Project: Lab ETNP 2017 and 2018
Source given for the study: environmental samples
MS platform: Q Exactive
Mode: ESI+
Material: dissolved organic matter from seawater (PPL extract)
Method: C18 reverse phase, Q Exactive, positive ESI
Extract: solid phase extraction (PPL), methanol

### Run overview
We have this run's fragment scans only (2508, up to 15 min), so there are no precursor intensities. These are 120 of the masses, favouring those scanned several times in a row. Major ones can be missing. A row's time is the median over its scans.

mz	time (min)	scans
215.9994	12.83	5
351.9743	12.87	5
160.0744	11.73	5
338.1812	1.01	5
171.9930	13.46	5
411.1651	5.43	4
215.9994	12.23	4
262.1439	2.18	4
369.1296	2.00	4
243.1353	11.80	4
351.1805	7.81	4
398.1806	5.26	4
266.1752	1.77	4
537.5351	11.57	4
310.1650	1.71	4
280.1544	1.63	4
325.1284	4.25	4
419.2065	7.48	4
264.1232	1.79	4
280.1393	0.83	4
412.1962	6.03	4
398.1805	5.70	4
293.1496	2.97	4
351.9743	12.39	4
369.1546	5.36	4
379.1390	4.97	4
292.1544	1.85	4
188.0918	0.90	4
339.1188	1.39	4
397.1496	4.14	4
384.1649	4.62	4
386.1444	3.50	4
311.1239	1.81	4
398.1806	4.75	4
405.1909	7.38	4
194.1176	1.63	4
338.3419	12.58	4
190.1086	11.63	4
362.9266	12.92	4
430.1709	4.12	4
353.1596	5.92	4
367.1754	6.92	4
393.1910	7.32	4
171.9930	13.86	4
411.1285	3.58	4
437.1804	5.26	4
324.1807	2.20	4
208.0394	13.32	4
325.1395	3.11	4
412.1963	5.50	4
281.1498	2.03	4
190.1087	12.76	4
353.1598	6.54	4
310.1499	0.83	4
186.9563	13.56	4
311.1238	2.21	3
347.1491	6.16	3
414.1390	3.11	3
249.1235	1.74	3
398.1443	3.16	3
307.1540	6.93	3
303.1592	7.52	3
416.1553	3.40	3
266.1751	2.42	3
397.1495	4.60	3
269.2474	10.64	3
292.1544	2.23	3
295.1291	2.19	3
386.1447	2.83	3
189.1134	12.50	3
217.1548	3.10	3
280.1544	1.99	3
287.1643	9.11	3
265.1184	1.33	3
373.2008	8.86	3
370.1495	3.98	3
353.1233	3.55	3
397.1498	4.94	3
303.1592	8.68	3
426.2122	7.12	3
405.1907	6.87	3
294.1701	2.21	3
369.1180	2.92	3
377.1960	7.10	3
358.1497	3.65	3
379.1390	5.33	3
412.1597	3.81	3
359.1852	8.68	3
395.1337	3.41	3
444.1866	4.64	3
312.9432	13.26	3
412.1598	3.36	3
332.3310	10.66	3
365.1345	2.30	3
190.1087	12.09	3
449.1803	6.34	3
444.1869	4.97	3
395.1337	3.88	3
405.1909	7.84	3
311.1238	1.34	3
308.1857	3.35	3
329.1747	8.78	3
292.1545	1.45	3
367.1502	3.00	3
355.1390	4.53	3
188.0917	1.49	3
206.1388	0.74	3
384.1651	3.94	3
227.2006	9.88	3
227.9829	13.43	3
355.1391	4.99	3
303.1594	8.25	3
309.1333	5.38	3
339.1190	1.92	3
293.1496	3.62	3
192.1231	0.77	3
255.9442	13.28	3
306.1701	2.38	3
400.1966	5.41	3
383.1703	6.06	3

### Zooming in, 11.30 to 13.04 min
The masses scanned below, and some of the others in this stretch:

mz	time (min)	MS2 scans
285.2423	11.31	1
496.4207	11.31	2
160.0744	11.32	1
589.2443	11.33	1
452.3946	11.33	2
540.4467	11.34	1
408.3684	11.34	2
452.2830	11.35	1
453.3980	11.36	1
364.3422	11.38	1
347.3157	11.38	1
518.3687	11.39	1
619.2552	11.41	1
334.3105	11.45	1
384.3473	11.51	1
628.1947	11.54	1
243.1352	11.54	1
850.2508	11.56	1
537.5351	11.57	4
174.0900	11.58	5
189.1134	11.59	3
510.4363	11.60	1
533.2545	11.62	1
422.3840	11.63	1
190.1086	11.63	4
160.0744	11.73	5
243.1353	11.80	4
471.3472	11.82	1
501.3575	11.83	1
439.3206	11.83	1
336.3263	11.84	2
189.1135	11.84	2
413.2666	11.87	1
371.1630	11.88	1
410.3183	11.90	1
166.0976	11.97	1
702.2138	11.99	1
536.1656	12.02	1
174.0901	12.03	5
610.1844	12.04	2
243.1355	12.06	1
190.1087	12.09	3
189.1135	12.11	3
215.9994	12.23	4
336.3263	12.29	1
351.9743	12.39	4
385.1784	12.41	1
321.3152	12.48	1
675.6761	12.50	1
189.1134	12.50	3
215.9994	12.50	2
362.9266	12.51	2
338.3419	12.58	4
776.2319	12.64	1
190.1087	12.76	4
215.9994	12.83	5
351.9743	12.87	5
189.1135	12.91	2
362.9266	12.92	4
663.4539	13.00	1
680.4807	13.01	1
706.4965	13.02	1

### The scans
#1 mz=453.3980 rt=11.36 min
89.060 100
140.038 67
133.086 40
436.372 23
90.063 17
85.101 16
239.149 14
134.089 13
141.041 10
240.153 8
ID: Tentatively CCCCCCCCCCCCCCOCCOCCOCCOCCOCCO or a related isomer (C24H50O6, [M+NH4]+). Class: Organooxygen compounds. What was isolated is the M+1 isotope of that ion.

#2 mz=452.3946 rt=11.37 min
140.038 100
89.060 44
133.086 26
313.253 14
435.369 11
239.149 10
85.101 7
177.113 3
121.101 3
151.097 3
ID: Likely formula C24H50O6 ([M+NH4]+, ion C24H54NO6+). Some main peaks are unassigned, so the spectrum may be mixed.

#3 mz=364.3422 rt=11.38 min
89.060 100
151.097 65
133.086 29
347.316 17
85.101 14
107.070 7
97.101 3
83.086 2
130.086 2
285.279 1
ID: Tentatively 2-[2-(2-tetradecoxyethoxy)ethoxy]ethanol, CCCCCCCCCCCCCCOCCOCCOCCO or a related isomer (C20H42O4, [M+NH4]+). Class: Organooxygen compounds.
Peak formulas, by exact mass: 85.101 C6H13+; 107.070 C4H11O3+; 151.097 C6H15O4+; 347.316 C20H43O4+

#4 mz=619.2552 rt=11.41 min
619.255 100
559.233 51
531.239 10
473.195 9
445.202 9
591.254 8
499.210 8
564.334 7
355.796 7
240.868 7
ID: Likely formula C36H34N4O6 ([M+H]+, ion C36H35N4O6+). A better scan would help confirm this.
Peak formulas, by exact mass: 499.210 C29H29N3O5+•; 531.239 C33H31N4O3+; 559.233 C34H31N4O4+; 619.255 C36H35N4O6+ (precursor)

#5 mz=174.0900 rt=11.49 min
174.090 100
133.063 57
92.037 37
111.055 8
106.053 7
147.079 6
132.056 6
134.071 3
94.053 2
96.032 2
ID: Mass differences fit HCN to 147.079. Fragments with one fitting formula: 134.071 C7H8N3+, 132.056 C7H6N3+.

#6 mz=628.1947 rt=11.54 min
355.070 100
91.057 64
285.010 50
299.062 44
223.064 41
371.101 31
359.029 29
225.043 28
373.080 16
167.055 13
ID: Likely siloxane background ion.

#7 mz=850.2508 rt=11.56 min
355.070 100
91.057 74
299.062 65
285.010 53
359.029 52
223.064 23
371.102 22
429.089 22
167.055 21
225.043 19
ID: Likely siloxane background ion.

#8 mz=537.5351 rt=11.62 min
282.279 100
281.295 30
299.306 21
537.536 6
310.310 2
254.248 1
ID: Likely N-[2-(hexadecanoylamino)ethyl]hexadecanamide, CCCCCCCCCCCCCCCC(=O)NCCNC(=O)CCCCCCCCCCCCCCC or a close isomer (C34H68N2O2, [M+H]+). Class: Fatty Acyls.
Peak formulas, by exact mass: 281.295 C18H37N2+; 282.279 C18H36NO+; 299.306 C18H39N2O+; 537.536 C34H69N2O2+ (precursor)

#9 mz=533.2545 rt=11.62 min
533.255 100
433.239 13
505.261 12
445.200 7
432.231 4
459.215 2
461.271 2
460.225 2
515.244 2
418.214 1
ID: Likely formula C33H32N4O3 ([M+H]+, ion C33H33N4O3+). Class: Tetrapyrroles and derivatives. A better scan would help confirm this.
Peak formulas, by exact mass: 432.231 C29H28N4+•; 433.239 C29H29N4+; 461.271 C31H33N4+; 505.261 C32H33N4O2+; 515.244 C33H31N4O2+; 533.255 C33H33N4O3+ (precursor)

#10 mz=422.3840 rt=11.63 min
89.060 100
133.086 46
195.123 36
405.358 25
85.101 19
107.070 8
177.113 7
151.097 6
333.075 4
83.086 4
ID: Tentatively 2-[2-[2-(2-pentadecoxyethoxy)ethoxy]ethoxy]ethanol, CCCCCCCCCCCCCCCOCCOCCOCCOCCO or a related isomer (C23H48O5, [M+NH4]+). Class: Organooxygen compounds.
Peak formulas, by exact mass: 85.101 C6H13+; 107.070 C4H11O3+; 151.097 C6H15O4+; 195.123 C8H19O5+; 405.358 C23H49O5+

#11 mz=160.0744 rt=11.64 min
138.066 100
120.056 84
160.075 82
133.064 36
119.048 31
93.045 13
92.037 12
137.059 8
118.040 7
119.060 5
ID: Mass differences fit HCN to 133.064. Fragments with one fitting formula: 120.056 C6H6N3+, 118.040 C6H4N3+, 93.045 C5H5N2+.

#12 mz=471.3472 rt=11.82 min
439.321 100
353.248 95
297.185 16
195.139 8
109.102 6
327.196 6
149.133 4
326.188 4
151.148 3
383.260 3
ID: Likely formula C30H46O4 ([M+H]+, ion C30H47O4+).
Peak formulas, by exact mass: 109.102 C8H13+; 149.133 C11H17+; 195.139 C12H19O2+; 297.185 C20H25O2+; 327.196 C21H27O3+; 353.248 C24H33O2+; 439.321 C29H43O3+

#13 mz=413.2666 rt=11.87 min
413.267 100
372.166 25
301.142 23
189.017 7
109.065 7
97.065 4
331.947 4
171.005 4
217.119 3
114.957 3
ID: The ion is C24H38NaO4+. Class: Benzene and substituted derivatives.
Peak formulas, by exact mass: 97.065 C6H9O+; 109.065 C7H9O+; 217.119 C12H18NaO2+; 301.142 C16H22NaO4+; 413.267 C24H38NaO4+ (precursor)

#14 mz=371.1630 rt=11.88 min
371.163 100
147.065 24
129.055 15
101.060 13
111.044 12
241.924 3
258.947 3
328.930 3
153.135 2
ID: Likely siloxane background ion. A better scan would help confirm this.

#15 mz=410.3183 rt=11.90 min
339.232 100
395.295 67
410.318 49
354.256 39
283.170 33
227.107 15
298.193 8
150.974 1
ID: Formula candidates: C24H45NO2P+, score 0.10. Mass differences fit C4H8 to 354.256.

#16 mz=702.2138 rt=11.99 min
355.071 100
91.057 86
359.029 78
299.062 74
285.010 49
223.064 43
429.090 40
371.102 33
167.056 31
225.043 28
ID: Likely siloxane background ion.

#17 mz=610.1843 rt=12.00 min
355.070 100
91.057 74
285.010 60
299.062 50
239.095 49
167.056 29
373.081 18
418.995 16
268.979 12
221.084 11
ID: Likely siloxane background ion.

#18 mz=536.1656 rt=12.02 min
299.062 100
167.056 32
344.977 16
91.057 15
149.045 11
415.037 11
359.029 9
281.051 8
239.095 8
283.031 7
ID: Likely siloxane background ion.

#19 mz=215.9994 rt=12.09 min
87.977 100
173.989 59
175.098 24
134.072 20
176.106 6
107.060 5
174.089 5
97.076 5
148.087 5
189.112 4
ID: Mass differences fit C2H2O to 173.989.

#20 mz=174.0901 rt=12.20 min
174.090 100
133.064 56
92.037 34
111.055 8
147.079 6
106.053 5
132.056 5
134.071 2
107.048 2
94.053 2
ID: Mass differences fit HCN to 147.079. Fragments with one fitting formula: 132.056 C7H6N3+.

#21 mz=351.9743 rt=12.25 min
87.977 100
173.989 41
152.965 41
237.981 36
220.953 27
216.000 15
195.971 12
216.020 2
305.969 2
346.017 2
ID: Likely inorganic or metal-containing ion.

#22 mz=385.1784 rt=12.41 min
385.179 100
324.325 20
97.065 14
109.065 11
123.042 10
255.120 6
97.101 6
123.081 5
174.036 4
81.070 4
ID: Fragments with one fitting formula: 123.081 C8H11O+, 109.065 C7H9O+, 97.101 C7H13+, 97.065 C6H9O+, 81.070 C6H9+.

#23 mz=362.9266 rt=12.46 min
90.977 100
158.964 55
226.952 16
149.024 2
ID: Likely salt cluster ion.

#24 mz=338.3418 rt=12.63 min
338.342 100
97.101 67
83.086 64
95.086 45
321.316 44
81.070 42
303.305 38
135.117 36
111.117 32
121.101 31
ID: Likely formula C22H43NO ([M+H]+, ion C22H44NO+). Class: Fatty Acyls.
Peak formulas, by exact mass: 81.070 C6H9+; 83.086 C6H11+; 95.086 C7H11+; 97.101 C7H13+; 111.117 C8H15+; 121.101 C9H13+; 135.117 C10H15+; 303.305 C22H39+; 321.316 C22H41O+; 338.342 C22H44NO+ (precursor)

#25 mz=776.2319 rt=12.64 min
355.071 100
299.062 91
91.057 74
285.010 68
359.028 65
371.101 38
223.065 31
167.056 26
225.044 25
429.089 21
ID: Likely siloxane background ion.

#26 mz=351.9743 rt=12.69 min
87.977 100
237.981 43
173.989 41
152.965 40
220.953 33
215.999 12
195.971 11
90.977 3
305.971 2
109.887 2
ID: Likely inorganic or metal-containing ion.

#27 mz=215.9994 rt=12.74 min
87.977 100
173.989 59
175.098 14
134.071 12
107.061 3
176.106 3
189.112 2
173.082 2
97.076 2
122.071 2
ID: Mass differences fit C2H2O to 173.989.

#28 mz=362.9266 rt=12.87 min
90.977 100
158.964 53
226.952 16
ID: Likely salt cluster ion.

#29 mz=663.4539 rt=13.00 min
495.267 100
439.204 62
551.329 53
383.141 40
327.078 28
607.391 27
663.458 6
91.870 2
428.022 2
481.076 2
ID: Likely Tris(2,4-di-tert-butylphenyl)phosphate, CC(C)(C)c1ccc(OP(=O)(Oc2ccc(C(C)(C)C)cc2C(C)(C)C)Oc2ccc(C(C)(C)C)cc2C(C)(C)C)c(C(C)(C)C)c1 (C42H63O4P, [M+H]+). Class: Organic phosphoric acids and derivatives.
Possible structures for C42H63O4P [M+H]+ (probability): Tris(2,4-di-tert-butylphenyl)phosphate, CC(C)(C)c1ccc(OP(=O)(Oc2ccc(C(C)(C)C)cc2C(C)(C)C)Oc2ccc(C(C)(C)C)cc2C(C)(C)C)c(C(C)(C)C)c1 (0.77); tris(3,5-ditert-butylphenyl) phosphate, CC(C)(C)c1cc(OP(=O)(Oc2cc(C(C)(C)C)cc(C(C)(C)C)c2)Oc2cc(C(C)(C)C)cc(C(C)(C)C)c2)cc(C(C)(C)C)c1 (0.04); not listed (0.19)
Peak formulas, by exact mass: 327.078 C18H16O4P+; 383.141 C22H24O4P+; 439.204 C26H32O4P+; 495.267 C30H40O4P+; 551.329 C34H48O4P+; 607.391 C38H56O4P+; 663.458 C42H64O4P+ (precursor)

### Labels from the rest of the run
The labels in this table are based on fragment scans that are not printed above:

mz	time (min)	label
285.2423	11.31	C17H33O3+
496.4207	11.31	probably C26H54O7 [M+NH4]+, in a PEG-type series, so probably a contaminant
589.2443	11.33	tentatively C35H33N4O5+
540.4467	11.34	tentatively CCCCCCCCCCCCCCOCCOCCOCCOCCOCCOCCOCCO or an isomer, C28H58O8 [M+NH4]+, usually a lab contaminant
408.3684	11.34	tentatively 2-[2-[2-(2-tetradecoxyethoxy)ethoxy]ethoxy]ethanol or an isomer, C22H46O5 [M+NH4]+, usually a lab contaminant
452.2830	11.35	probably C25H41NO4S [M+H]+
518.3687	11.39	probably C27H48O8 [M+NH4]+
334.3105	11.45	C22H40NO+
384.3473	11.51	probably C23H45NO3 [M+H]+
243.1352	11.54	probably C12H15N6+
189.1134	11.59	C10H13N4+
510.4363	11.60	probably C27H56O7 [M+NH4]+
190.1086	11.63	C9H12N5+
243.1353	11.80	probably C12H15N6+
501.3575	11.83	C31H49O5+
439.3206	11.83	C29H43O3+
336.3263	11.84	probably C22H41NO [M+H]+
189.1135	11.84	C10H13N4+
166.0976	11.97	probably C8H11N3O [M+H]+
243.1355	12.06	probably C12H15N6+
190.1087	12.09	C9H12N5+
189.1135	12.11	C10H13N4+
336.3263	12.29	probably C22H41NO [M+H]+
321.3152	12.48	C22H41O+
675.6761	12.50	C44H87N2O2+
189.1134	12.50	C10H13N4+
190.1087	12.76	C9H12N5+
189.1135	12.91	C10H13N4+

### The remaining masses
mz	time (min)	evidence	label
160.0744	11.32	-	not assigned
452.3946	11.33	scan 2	probably C24H50O6 [M+NH4]+ (the spectrum may be mixed), in a PEG-type series, so probably a contaminant
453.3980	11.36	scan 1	perhaps an isotope peak of C24H54NO6+
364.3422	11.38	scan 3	tentatively 2-[2-(2-tetradecoxyethoxy)ethoxy]ethanol or an isomer, C20H42O4 [M+NH4]+, usually a lab contaminant
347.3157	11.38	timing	probably [M+H]+ of the molecule that gives 364.3422 (tentatively 2-[2-(2-tetradecoxyethoxy)ethoxy]ethanol or an isomer), usually a lab contaminant
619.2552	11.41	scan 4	probably C36H34N4O6 [M+H]+
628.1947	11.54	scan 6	probably a siloxane background ion
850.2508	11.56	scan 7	probably a siloxane background ion
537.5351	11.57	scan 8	likely N-[2-(hexadecanoylamino)ethyl]hexadecanamide or an isomer, C34H68N2O2 [M+H]+, usually a lab contaminant
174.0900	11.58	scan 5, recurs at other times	not assigned (perhaps background, or a peak's tail)
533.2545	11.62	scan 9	probably C33H32N4O3 [M+H]+
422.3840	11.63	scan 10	tentatively 2-[2-[2-(2-pentadecoxyethoxy)ethoxy]ethoxy]ethanol or an isomer, C23H48O5 [M+NH4]+, usually a lab contaminant
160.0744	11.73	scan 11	not assigned
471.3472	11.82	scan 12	probably C30H46O4 [M+H]+
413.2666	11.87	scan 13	C24H38NaO4+
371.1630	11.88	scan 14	probably a siloxane background ion
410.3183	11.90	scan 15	not assigned
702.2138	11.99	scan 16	probably a siloxane background ion
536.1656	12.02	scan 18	probably a siloxane background ion
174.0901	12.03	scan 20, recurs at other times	not assigned (perhaps background, or a peak's tail)
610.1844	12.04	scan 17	probably a siloxane background ion
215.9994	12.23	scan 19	not assigned
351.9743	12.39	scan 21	probably an inorganic or metal-containing ion
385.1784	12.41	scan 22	not assigned
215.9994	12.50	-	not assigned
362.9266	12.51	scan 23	probably a salt cluster ion
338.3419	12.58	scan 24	probably C22H43NO [M+H]+
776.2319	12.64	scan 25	probably a siloxane background ion
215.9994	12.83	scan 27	not assigned
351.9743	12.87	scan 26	probably an inorganic or metal-containing ion
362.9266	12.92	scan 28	probably a salt cluster ion
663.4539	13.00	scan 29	likely Tris(2,4-di-tert-butylphenyl)phosphate, C42H63O4P [M+H]+, usually a lab contaminant
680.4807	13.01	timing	probably [M+NH4]+ of the molecule that gives 663.4539 (likely Tris(2,4-di-tert-butylphenyl)phosphate), usually a lab contaminant
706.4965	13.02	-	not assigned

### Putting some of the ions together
- At 11.38 min, 2 masses probably come from one molecule, tentatively 2-[2-(2-tetradecoxyethoxy)ethoxy]ethanol or an isomer (C20H42O4), usually a lab contaminant: 364.3422 [M+NH4]+ and 347.3157 [M+H]+.
- At 13.00 min, 2 masses probably come from one molecule, likely Tris(2,4-di-tert-butylphenyl)phosphate (C42H63O4P), usually a lab contaminant: 663.4539 [M+H]+ and 680.4807 [M+NH4]+.